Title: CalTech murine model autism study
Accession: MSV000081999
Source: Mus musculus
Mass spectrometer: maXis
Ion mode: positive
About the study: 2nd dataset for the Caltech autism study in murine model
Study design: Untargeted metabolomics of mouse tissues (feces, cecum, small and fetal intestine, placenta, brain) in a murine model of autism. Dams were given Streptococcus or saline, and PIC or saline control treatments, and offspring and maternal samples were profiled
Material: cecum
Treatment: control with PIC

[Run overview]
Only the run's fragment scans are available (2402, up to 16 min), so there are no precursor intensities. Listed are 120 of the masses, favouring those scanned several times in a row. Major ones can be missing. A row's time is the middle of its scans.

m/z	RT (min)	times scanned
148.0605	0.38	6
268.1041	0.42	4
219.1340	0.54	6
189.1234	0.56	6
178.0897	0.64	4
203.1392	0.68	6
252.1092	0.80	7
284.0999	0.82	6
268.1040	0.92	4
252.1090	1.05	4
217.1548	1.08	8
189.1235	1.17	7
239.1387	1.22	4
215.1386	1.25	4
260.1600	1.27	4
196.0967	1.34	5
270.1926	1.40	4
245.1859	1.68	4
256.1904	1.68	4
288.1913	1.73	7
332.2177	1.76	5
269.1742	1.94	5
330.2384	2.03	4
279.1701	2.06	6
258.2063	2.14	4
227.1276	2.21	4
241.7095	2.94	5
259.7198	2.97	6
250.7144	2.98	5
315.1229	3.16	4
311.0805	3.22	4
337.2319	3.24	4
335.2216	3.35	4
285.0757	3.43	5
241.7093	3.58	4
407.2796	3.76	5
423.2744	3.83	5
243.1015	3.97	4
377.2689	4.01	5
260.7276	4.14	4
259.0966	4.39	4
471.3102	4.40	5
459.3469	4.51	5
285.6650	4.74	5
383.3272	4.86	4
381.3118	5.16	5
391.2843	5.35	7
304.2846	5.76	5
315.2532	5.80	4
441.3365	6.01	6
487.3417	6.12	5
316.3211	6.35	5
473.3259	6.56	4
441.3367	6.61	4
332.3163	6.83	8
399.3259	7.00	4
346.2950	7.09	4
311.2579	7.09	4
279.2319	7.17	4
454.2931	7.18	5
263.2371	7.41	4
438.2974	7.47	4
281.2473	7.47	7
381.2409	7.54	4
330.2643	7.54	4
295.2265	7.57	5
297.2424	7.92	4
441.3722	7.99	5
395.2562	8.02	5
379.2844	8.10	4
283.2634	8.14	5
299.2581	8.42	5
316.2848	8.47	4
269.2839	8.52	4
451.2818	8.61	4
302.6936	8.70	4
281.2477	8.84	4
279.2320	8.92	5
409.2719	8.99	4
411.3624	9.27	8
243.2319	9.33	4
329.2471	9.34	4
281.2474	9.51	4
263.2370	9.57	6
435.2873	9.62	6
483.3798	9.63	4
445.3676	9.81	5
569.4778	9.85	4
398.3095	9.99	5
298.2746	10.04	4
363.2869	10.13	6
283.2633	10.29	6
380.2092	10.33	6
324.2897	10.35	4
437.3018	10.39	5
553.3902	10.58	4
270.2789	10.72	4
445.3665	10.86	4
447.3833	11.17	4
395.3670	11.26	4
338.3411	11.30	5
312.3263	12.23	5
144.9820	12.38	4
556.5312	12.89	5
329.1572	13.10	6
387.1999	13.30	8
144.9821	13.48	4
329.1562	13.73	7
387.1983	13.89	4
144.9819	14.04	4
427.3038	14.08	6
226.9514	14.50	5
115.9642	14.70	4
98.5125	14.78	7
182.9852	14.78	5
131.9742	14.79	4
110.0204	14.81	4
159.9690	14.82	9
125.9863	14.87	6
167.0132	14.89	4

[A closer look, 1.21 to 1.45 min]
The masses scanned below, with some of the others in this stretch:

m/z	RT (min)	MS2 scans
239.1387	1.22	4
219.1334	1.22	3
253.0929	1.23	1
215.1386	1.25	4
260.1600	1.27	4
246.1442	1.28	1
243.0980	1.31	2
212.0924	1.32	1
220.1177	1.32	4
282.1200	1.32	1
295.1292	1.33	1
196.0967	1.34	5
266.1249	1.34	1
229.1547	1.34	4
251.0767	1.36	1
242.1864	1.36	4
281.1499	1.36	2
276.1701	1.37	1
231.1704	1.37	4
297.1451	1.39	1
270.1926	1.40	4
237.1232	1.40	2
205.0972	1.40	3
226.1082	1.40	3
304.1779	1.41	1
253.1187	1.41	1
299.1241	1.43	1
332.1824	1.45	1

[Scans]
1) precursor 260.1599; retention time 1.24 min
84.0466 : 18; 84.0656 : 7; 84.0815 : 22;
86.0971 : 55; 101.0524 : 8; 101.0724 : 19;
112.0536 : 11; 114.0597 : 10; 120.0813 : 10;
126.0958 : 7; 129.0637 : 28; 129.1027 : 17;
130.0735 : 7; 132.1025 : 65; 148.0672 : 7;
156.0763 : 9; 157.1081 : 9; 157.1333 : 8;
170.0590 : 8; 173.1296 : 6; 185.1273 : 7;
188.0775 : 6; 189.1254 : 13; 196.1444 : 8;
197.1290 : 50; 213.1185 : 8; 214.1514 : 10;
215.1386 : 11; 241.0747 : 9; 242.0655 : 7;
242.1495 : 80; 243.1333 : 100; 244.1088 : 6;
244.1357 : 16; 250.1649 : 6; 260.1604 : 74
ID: Likely formula C11H21N3O4 ([M+H]+, ion C11H22N3O4+). Confidence 0.95. Likely class: Carboxylic acids and derivatives.
Fragment ions:
  84.0815 = C5H10N+
  86.0971 = C5H12N+
  120.0813 = C8H10N+
  129.1027 = C6H13N2O+
  132.1025 = C6H14NO2+
  156.0763 = C6H10N3O2+
  157.1333 = C8H17N2O+
  173.1296 = C8H17N2O2+
  185.1273 = C9H17N2O2+
  196.1444 = C10H18N3O+
  197.1290 = C10H17N2O2+
  215.1386 = C10H19N2O3+
  242.1495 = C11H20N3O3+
  243.1333 = C11H19N2O4+
  260.1604 = C11H22N3O4+ (precursor)

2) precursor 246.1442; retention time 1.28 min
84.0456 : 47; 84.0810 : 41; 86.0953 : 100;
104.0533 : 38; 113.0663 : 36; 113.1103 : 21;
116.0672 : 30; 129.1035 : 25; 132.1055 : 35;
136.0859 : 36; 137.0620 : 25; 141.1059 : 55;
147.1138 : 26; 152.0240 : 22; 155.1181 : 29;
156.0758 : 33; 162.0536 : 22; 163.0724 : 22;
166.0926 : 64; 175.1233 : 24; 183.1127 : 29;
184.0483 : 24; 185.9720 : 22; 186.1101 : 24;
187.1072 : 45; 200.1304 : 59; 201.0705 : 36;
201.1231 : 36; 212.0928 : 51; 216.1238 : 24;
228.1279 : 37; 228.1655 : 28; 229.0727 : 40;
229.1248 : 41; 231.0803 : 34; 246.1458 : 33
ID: Mass differences fit CH3NO to 201.1231. By mass alone: 129.1035 C6H13N2O+, 86.0953 C5H12N+, 84.0810 C5H10N+, 84.0456 C4H6NO+. Possible markers: 86.0953 (leucine or isoleucine immonium), 84.0810 (lysine or pipecolate immonium), 84.0456 (glutamate or glutamine fragment).

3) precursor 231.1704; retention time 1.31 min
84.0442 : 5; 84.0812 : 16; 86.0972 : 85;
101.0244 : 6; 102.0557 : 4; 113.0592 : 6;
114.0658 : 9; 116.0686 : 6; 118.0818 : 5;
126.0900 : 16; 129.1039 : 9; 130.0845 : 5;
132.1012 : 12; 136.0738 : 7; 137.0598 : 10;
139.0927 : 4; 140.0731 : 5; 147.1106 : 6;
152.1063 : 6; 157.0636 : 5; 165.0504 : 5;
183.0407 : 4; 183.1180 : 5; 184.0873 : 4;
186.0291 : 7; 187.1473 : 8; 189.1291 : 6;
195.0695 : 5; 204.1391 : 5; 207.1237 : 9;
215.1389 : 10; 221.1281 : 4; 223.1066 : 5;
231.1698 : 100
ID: Likely formula C11H22N2O3 ([M+H]+, ion C11H23N2O3+). Confidence 0.90. Likely class: Carboxylic acids and derivatives.
Fragment ions:
  84.0442 = C4H6NO+
  84.0812 = C5H10N+
  86.0972 = C5H12N+
  101.0244 = C4H5O3+
  102.0557 = C4H8NO2+
  113.0592 = C6H9O2+
  126.0900 = C7H12NO+
  132.1012 = C6H14NO2+
  152.1063 = C9H14NO+
  215.1389 = C10H19N2O3+
  231.1698 = C11H23N2O3+ (precursor)

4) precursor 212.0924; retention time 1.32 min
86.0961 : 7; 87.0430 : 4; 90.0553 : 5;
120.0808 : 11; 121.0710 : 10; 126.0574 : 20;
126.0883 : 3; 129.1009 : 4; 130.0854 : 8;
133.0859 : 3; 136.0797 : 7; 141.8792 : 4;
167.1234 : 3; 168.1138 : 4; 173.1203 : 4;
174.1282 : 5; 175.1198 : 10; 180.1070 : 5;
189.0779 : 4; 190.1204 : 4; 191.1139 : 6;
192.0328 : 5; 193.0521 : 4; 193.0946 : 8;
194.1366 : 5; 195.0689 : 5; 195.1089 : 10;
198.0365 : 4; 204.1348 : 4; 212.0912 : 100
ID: Tentative composition C10H14NO4+. The call may need more than this one scan.

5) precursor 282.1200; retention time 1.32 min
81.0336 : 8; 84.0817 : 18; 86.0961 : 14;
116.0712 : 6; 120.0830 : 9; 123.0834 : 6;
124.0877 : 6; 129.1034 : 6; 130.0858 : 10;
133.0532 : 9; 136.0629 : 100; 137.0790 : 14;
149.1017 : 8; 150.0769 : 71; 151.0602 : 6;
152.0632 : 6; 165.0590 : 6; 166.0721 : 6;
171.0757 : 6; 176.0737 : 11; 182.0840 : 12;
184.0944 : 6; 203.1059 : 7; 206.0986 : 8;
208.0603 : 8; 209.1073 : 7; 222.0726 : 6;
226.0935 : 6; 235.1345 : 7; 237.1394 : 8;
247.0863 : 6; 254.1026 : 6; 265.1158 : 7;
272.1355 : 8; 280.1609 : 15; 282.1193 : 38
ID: Tentative composition C11H16N5O4+. Confidence 0.69.
Fragment ions:
  81.0336 = C5H5O+
  84.0817 = C5H10N+
  86.0961 = C5H12N+
  116.0712 = C5H10NO2+
  124.0877 = C6H10N3+
  129.1034 = C6H13N2O+
  130.0858 = C6H12NO2+
  150.0769 = C6H8N5+
  151.0602 = C6H7N4O+
  166.0721 = C6H8N5O+
  171.0757 = C7H11N2O3+
  226.0935 = C8H12N5O3+
  282.1193 = C11H16N5O4+ (precursor)

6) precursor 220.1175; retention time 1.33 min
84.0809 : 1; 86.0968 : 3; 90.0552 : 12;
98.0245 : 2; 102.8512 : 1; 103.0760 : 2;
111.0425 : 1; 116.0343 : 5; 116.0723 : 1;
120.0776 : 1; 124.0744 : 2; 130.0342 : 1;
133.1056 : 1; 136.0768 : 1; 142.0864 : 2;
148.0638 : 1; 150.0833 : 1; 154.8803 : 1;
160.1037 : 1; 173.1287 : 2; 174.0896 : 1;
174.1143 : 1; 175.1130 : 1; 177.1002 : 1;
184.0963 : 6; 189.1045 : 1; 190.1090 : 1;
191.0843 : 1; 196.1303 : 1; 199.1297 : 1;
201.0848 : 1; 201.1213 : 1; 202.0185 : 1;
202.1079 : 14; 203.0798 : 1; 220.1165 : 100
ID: C9H17NO5, [M+H]+: pantothenic acid or an isomer (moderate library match). C(O)(C(=O)NCCC(=O)O)C(C)(C)CO. Class: Organic oxygen compounds > Organooxygen compounds.
Fragment ions:
  90.0552 = C3H8NO2+
  98.0245 = C4H4NO2+
  103.0760 = C5H11O2+
  116.0343 = C4H6NO3+
  124.0744 = C7H10NO+
  184.0963 = C9H14NO3+
  202.1079 = C9H16NO4+
  220.1165 = C9H18NO5+ (precursor)

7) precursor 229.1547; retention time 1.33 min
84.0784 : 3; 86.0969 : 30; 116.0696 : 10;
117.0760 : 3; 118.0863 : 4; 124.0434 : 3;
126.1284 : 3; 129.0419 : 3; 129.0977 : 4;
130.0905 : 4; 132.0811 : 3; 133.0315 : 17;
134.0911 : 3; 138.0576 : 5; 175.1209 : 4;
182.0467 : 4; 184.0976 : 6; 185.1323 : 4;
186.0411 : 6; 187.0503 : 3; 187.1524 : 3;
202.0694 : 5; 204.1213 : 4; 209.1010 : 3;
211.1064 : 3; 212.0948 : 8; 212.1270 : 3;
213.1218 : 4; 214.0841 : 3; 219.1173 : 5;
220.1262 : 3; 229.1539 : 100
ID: Likely formula C11H20N2O3 ([M+H]+, ion C11H21N2O3+).

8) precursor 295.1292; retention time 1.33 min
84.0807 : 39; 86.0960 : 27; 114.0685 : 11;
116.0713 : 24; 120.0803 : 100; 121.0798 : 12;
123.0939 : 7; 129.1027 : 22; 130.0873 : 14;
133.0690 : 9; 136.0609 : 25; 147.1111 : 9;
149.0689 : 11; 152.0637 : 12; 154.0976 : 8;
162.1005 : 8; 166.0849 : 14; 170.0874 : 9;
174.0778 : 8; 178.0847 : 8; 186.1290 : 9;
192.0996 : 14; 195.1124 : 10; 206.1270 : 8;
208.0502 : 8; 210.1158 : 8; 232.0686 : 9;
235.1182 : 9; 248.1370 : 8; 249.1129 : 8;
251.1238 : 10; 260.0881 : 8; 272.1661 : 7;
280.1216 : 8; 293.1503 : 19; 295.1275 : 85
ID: Tentative composition C14H19N2O5+. Confidence 0.69. Likely class: Carboxylic acids and derivatives.
Fragment ions:
  84.0807 = C5H10N+
  86.0960 = C5H12N+
  116.0713 = C5H10NO2+
  120.0803 = C8H10N+
  129.1027 = C6H13N2O+
  130.0873 = C6H12NO2+
  136.0609 = C4H10NO4+
  166.0849 = C9H12NO2+
  178.0847 = C10H12NO2+
  186.1290 = C13H16N+
  195.1124 = C10H15N2O2+
  295.1275 = C14H19N2O5+ (precursor)
Possible structures for C14H18N2O5 [M+H]+ (probability):
  Glutamylphenylalanine, NC(CCC(=O)NC(Cc1ccccc1)C(=O)O)C(=O)O: 0.07
  Gaburedin A, O=C(O)CCCNC(=O)NC(Cc1ccccc1)C(=O)O: 0.04
  CC(=O)NC(CO)C(=O)NC(Cc1ccccc1)C(=O)O: 0.03
  none of these: 0.86

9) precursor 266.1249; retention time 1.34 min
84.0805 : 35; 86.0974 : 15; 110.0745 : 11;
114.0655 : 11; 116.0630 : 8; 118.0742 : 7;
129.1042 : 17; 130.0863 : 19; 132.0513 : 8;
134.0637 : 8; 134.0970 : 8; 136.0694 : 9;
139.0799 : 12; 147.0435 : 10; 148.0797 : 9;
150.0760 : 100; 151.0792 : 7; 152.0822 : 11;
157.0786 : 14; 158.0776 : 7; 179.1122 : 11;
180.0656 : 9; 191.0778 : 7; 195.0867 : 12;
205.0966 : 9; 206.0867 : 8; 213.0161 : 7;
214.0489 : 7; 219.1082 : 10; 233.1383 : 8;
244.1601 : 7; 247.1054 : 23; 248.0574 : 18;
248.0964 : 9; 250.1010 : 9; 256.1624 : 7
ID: Likely formula C11H15N5O3 ([M+H]+, ion C11H16N5O3+). A better scan would help confirm this. Confidence 0.73.
Fragment ions:
  84.0805 = C5H10N+
  86.0974 = C5H12N+
  114.0655 = C4H8N3O+
  130.0863 = C6H12NO2+
  134.0970 = C9H12N+
  150.0760 = C6H8N5+
  180.0656 = C9H10NO3+
  195.0867 = C8H11N4O2+

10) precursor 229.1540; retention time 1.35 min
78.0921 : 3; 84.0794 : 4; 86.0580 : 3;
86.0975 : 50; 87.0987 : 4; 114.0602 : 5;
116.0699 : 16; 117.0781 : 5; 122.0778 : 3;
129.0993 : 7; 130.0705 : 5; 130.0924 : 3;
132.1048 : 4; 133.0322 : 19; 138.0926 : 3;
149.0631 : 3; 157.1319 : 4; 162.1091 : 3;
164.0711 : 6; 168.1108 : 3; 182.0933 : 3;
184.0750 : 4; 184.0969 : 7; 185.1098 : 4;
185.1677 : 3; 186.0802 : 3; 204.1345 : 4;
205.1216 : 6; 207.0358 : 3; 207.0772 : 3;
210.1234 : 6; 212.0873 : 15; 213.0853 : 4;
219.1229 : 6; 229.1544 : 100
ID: Tentative composition C11H21N2O3+.

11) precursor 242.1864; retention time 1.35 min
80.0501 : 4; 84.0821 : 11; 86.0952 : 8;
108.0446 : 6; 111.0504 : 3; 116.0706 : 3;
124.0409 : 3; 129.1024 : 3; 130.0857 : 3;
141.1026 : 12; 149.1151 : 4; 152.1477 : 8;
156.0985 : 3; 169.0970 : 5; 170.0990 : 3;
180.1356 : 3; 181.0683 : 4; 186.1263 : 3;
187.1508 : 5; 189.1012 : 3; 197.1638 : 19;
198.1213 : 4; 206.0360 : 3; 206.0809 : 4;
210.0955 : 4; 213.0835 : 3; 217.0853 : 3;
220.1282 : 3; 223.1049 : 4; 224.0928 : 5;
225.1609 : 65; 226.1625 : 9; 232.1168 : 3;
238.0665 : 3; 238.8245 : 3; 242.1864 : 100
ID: Likely formula C12H23N3O2 ([M+H]+, ion C12H24N3O2+). Confidence 0.78.
Fragment ions:
  80.0501 = C5H6N+
  86.0952 = C5H12N+
  108.0446 = C6H6NO+
  116.0706 = C5H10NO2+
  129.1024 = C6H13N2O+
  130.0857 = C6H12NO2+
  141.1026 = C7H13N2O+
  169.0970 = C8H13N2O2+
  197.1638 = C11H21N2O+
  225.1609 = C12H21N2O2+
  242.1864 = C12H24N3O2+ (precursor)
Possible structures for C12H23N3O2 [M+H]+ (probability):
  3-(4-aminobutyl)-6-(2-methylpropyl)piperazine-2,5-dione, CC(C)CC1NC(=O)C(CCCCN)NC1=O: 0.37
  3-(4-aminobutyl)-6-[(2S)-butan-2-yl]piperazine-2,5-dione, CCC(C)C1NC(=O)C(CCCCN)NC1=O (in silico): 0.03
  none of these: 0.60

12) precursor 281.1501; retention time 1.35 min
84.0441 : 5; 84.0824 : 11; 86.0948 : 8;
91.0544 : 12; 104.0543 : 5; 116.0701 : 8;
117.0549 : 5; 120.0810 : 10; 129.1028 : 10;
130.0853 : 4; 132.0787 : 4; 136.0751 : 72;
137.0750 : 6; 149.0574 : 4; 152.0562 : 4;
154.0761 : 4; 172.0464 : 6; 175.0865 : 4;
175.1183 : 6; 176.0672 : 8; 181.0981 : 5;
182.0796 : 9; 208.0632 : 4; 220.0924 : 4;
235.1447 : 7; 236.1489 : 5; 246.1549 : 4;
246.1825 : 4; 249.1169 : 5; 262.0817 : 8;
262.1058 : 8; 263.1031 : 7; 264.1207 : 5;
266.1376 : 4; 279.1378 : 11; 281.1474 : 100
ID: [M+H]+ of C14H20N2O4; a weak lead is Tyrosyl-Valine, CC(C)C(NC(=O)C(N)Cc1ccc(O)cc1)C(=O)O or something close to it. Confidence 0.58. Likely class: Carboxylic acids and derivatives.
Fragment ions:
  84.0441 = C4H6NO+
  91.0544 = C7H7+
  116.0701 = C5H10NO2+
  117.0549 = C5H9O3+
  120.0810 = C8H10N+
  129.1028 = C6H13N2O+
  130.0853 = C6H12NO2+
  136.0751 = C8H10NO+
  175.0865 = C10H11N2O+
  181.0981 = C9H13N2O2+
  182.0796 = C9H12NO3+
  235.1447 = C13H19N2O2+
  281.1474 = C14H21N2O4+ (precursor)
Possible structures for C14H20N2O4 [M+H]+ (probability):
  Tyrosyl-Valine, CC(C)C(NC(=O)C(N)Cc1ccc(O)cc1)C(=O)O: 0.10
  none of these: 0.90

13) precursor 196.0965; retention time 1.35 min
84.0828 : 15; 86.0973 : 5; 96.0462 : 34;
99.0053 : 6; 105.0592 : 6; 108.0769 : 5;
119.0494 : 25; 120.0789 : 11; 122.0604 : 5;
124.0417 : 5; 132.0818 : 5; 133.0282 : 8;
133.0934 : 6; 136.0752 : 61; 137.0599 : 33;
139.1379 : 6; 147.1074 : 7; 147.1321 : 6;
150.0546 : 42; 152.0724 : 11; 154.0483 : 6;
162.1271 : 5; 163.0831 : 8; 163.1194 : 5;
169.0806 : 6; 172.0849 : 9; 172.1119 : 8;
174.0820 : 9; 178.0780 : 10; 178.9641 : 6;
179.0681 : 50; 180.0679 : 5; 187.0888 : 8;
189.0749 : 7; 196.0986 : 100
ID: Mass differences fit C2H6O to 150.0546, C2H4O2 to 136.0752. By mass alone: 132.0818 C9H10N+, 86.0973 C5H12N+.

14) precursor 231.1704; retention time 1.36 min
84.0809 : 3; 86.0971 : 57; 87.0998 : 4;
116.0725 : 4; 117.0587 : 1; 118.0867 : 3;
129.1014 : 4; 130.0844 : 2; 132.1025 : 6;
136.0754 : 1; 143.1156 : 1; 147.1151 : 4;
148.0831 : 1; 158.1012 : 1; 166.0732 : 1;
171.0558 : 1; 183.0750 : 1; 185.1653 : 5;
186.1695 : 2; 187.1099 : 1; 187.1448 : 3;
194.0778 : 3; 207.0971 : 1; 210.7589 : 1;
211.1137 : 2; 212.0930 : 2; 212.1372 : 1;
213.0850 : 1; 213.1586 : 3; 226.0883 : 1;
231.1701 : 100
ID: Likely formula C11H22N2O3 ([M+H]+, ion C11H23N2O3+). Confidence 0.96. Likely class: Carboxylic acids and derivatives.
Fragment ions:
  84.0809 = C5H10N+
  86.0971 = C5H12N+
  118.0867 = C5H12NO2+
  129.1014 = C6H13N2O+
  132.1025 = C6H14NO2+
  185.1653 = C10H21N2O+
  187.1448 = C9H19N2O2+
  213.1586 = C11H21N2O2+
  231.1701 = C11H23N2O3+ (precursor)

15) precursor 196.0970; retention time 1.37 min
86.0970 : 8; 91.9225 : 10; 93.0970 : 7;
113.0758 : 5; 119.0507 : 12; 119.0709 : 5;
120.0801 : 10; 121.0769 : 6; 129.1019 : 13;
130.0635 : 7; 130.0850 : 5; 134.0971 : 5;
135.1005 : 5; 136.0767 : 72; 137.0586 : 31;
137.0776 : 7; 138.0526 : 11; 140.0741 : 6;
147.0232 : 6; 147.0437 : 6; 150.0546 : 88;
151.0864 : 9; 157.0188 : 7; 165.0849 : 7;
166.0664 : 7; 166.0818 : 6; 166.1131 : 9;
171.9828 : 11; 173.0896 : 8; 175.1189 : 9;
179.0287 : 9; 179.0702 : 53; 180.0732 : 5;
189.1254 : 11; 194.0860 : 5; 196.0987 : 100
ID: Mass differences fit NH3 to 179.0702, C2H6O to 150.0546, C2H4O2 to 136.0767. Tentative formulas, best first: C10H14NO3+, score 0.92. The first would be C10H13NO3 as [M+H]+. Assuming C10H14NO3+: fragment formulas: 179.0702 C10H11O3+, 150.0546 C8H8NO2+, 147.0437 C9H7O2+, 137.0586 C8H9O2+, 136.0767 C8H10NO+, 134.0971 C9H12N+, 130.0850 C6H12NO2+, 120.0801 C8H10N+, 119.0709 C5H11O3+. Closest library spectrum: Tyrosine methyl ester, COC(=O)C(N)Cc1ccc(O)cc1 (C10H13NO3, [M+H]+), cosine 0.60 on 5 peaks; too weak to name it.

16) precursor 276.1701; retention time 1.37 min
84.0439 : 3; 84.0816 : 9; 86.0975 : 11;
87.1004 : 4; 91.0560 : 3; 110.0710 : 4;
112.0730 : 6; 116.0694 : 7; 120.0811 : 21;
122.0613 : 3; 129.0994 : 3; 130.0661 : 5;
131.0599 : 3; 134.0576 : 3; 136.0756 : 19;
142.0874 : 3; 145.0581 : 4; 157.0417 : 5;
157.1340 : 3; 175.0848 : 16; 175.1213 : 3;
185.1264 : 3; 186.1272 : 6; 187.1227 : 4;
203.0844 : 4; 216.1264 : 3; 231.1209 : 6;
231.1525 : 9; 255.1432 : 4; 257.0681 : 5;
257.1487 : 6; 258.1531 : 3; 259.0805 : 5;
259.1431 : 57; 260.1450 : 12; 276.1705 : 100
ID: The ion is C15H22N3O2+. Confidence 1.00. Likely class: Carboxylic acids and derivatives.
Fragment ions:
  84.0439 = C4H6NO+
  84.0816 = C5H10N+
  86.0975 = C5H12N+
  110.0710 = C5H8N3+
  116.0694 = C5H10NO2+
  120.0811 = C8H10N+
  122.0613 = C7H8NO+
  130.0661 = C9H8N+
  131.0599 = C8H7N2+
  136.0756 = C8H10NO+
  142.0874 = C7H12NO2+
  157.1340 = C8H17N2O+
  186.1272 = C13H16N+
  187.1227 = C12H15N2+
  259.1431 = C15H19N2O2+
  276.1705 = C15H22N3O2+ (precursor)
Possible structures for C15H21N3O2 [M+H]+ (probability):
  3-(4-aminobutyl)-6-benzylpiperazine-2,5-dione, NCCCCC1NC(=O)C(Cc2ccccc2)NC1=O: 0.41
  none of these: 0.59

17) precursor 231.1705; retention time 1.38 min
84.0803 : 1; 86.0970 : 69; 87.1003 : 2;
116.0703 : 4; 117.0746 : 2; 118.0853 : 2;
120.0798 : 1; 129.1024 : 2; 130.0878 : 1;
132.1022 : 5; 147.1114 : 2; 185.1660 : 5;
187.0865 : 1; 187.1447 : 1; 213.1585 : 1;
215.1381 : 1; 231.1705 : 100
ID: Likely formula C11H22N2O3 ([M+H]+, ion C11H23N2O3+). Confidence 1.00. Likely class: Carboxylic acids and derivatives.
Fragment ions:
  86.0970 = C5H12N+
  116.0703 = C5H10NO2+
  132.1022 = C6H14NO2+
  185.1660 = C10H21N2O+
  231.1705 = C11H23N2O3+ (precursor)

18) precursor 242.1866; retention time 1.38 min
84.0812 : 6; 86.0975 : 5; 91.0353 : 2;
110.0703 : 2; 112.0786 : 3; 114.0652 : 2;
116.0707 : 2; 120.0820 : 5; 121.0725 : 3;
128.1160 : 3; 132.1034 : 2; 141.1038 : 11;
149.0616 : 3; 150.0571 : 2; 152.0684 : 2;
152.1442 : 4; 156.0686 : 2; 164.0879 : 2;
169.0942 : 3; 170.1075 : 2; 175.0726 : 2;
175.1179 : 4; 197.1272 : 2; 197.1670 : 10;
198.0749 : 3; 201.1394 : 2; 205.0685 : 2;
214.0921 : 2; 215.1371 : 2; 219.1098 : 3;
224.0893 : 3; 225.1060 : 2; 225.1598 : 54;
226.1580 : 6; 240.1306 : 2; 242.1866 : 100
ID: Likely formula C12H23N3O2 ([M+H]+, ion C12H24N3O2+). A better scan would help confirm this. Confidence 0.72.
Fragment ions:
  84.0812 = C5H10N+
  86.0975 = C5H12N+
  114.0652 = C4H8N3O+
  120.0820 = C8H10N+
  152.1442 = C10H18N+
  197.1272 = C10H17N2O2+
  225.1598 = C12H21N2O2+
  242.1866 = C12H24N3O2+ (precursor)
Possible structures for C12H23N3O2 [M+H]+ (probability):
  3-(4-aminobutyl)-6-(2-methylpropyl)piperazine-2,5-dione, CC(C)CC1NC(=O)C(CCCCN)NC1=O: 0.27
  none of these: 0.73

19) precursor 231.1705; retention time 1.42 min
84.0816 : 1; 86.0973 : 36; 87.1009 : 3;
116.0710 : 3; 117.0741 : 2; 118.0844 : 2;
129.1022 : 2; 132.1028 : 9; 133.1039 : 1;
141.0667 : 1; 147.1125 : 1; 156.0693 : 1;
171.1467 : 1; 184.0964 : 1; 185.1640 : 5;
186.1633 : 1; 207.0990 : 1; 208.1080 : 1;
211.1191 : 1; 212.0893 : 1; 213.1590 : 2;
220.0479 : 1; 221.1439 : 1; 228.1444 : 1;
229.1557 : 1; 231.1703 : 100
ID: Likely formula C11H22N2O3 ([M+H]+, ion C11H23N2O3+). Confidence 0.99. Likely class: Carboxylic acids and derivatives.
Fragment ions:
  86.0973 = C5H12N+
  116.0710 = C5H10NO2+
  129.1022 = C6H13N2O+
  132.1028 = C6H14NO2+
  185.1640 = C10H21N2O+
  213.1590 = C11H21N2O2+
  231.1703 = C11H23N2O3+ (precursor)

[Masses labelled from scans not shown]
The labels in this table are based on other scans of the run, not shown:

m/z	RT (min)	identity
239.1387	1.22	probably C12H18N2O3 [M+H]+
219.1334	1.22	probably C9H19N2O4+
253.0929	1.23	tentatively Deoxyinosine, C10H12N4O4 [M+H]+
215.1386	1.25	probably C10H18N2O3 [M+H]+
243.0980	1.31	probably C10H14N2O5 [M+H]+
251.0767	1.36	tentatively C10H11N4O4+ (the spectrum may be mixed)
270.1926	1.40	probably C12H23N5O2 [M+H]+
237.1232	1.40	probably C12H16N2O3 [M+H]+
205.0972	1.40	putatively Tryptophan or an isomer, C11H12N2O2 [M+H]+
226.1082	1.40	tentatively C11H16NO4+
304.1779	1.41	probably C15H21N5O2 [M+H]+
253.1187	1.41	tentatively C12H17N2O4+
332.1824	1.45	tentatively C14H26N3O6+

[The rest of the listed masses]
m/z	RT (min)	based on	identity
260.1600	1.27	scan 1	probably C11H21N3O4 [M+H]+
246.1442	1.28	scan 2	not assigned
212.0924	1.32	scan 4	tentatively C10H14NO4+
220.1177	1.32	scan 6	tentatively pantothenic acid or an isomer, C9H17NO5 [M+H]+
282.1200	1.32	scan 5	tentatively C11H16N5O4+
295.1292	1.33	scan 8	tentatively C14H19N2O5+
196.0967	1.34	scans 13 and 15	not assigned
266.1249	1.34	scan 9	probably C11H15N5O3 [M+H]+
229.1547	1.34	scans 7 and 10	probably C11H20N2O3 [M+H]+
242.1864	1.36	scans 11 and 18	probably C12H23N3O2 [M+H]+
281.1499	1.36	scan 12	tentatively Tyrosyl-Valine or an isomer, C14H20N2O4 [M+H]+
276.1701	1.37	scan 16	C15H22N3O2+
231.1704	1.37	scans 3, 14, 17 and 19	probably C11H22N2O3 [M+H]+
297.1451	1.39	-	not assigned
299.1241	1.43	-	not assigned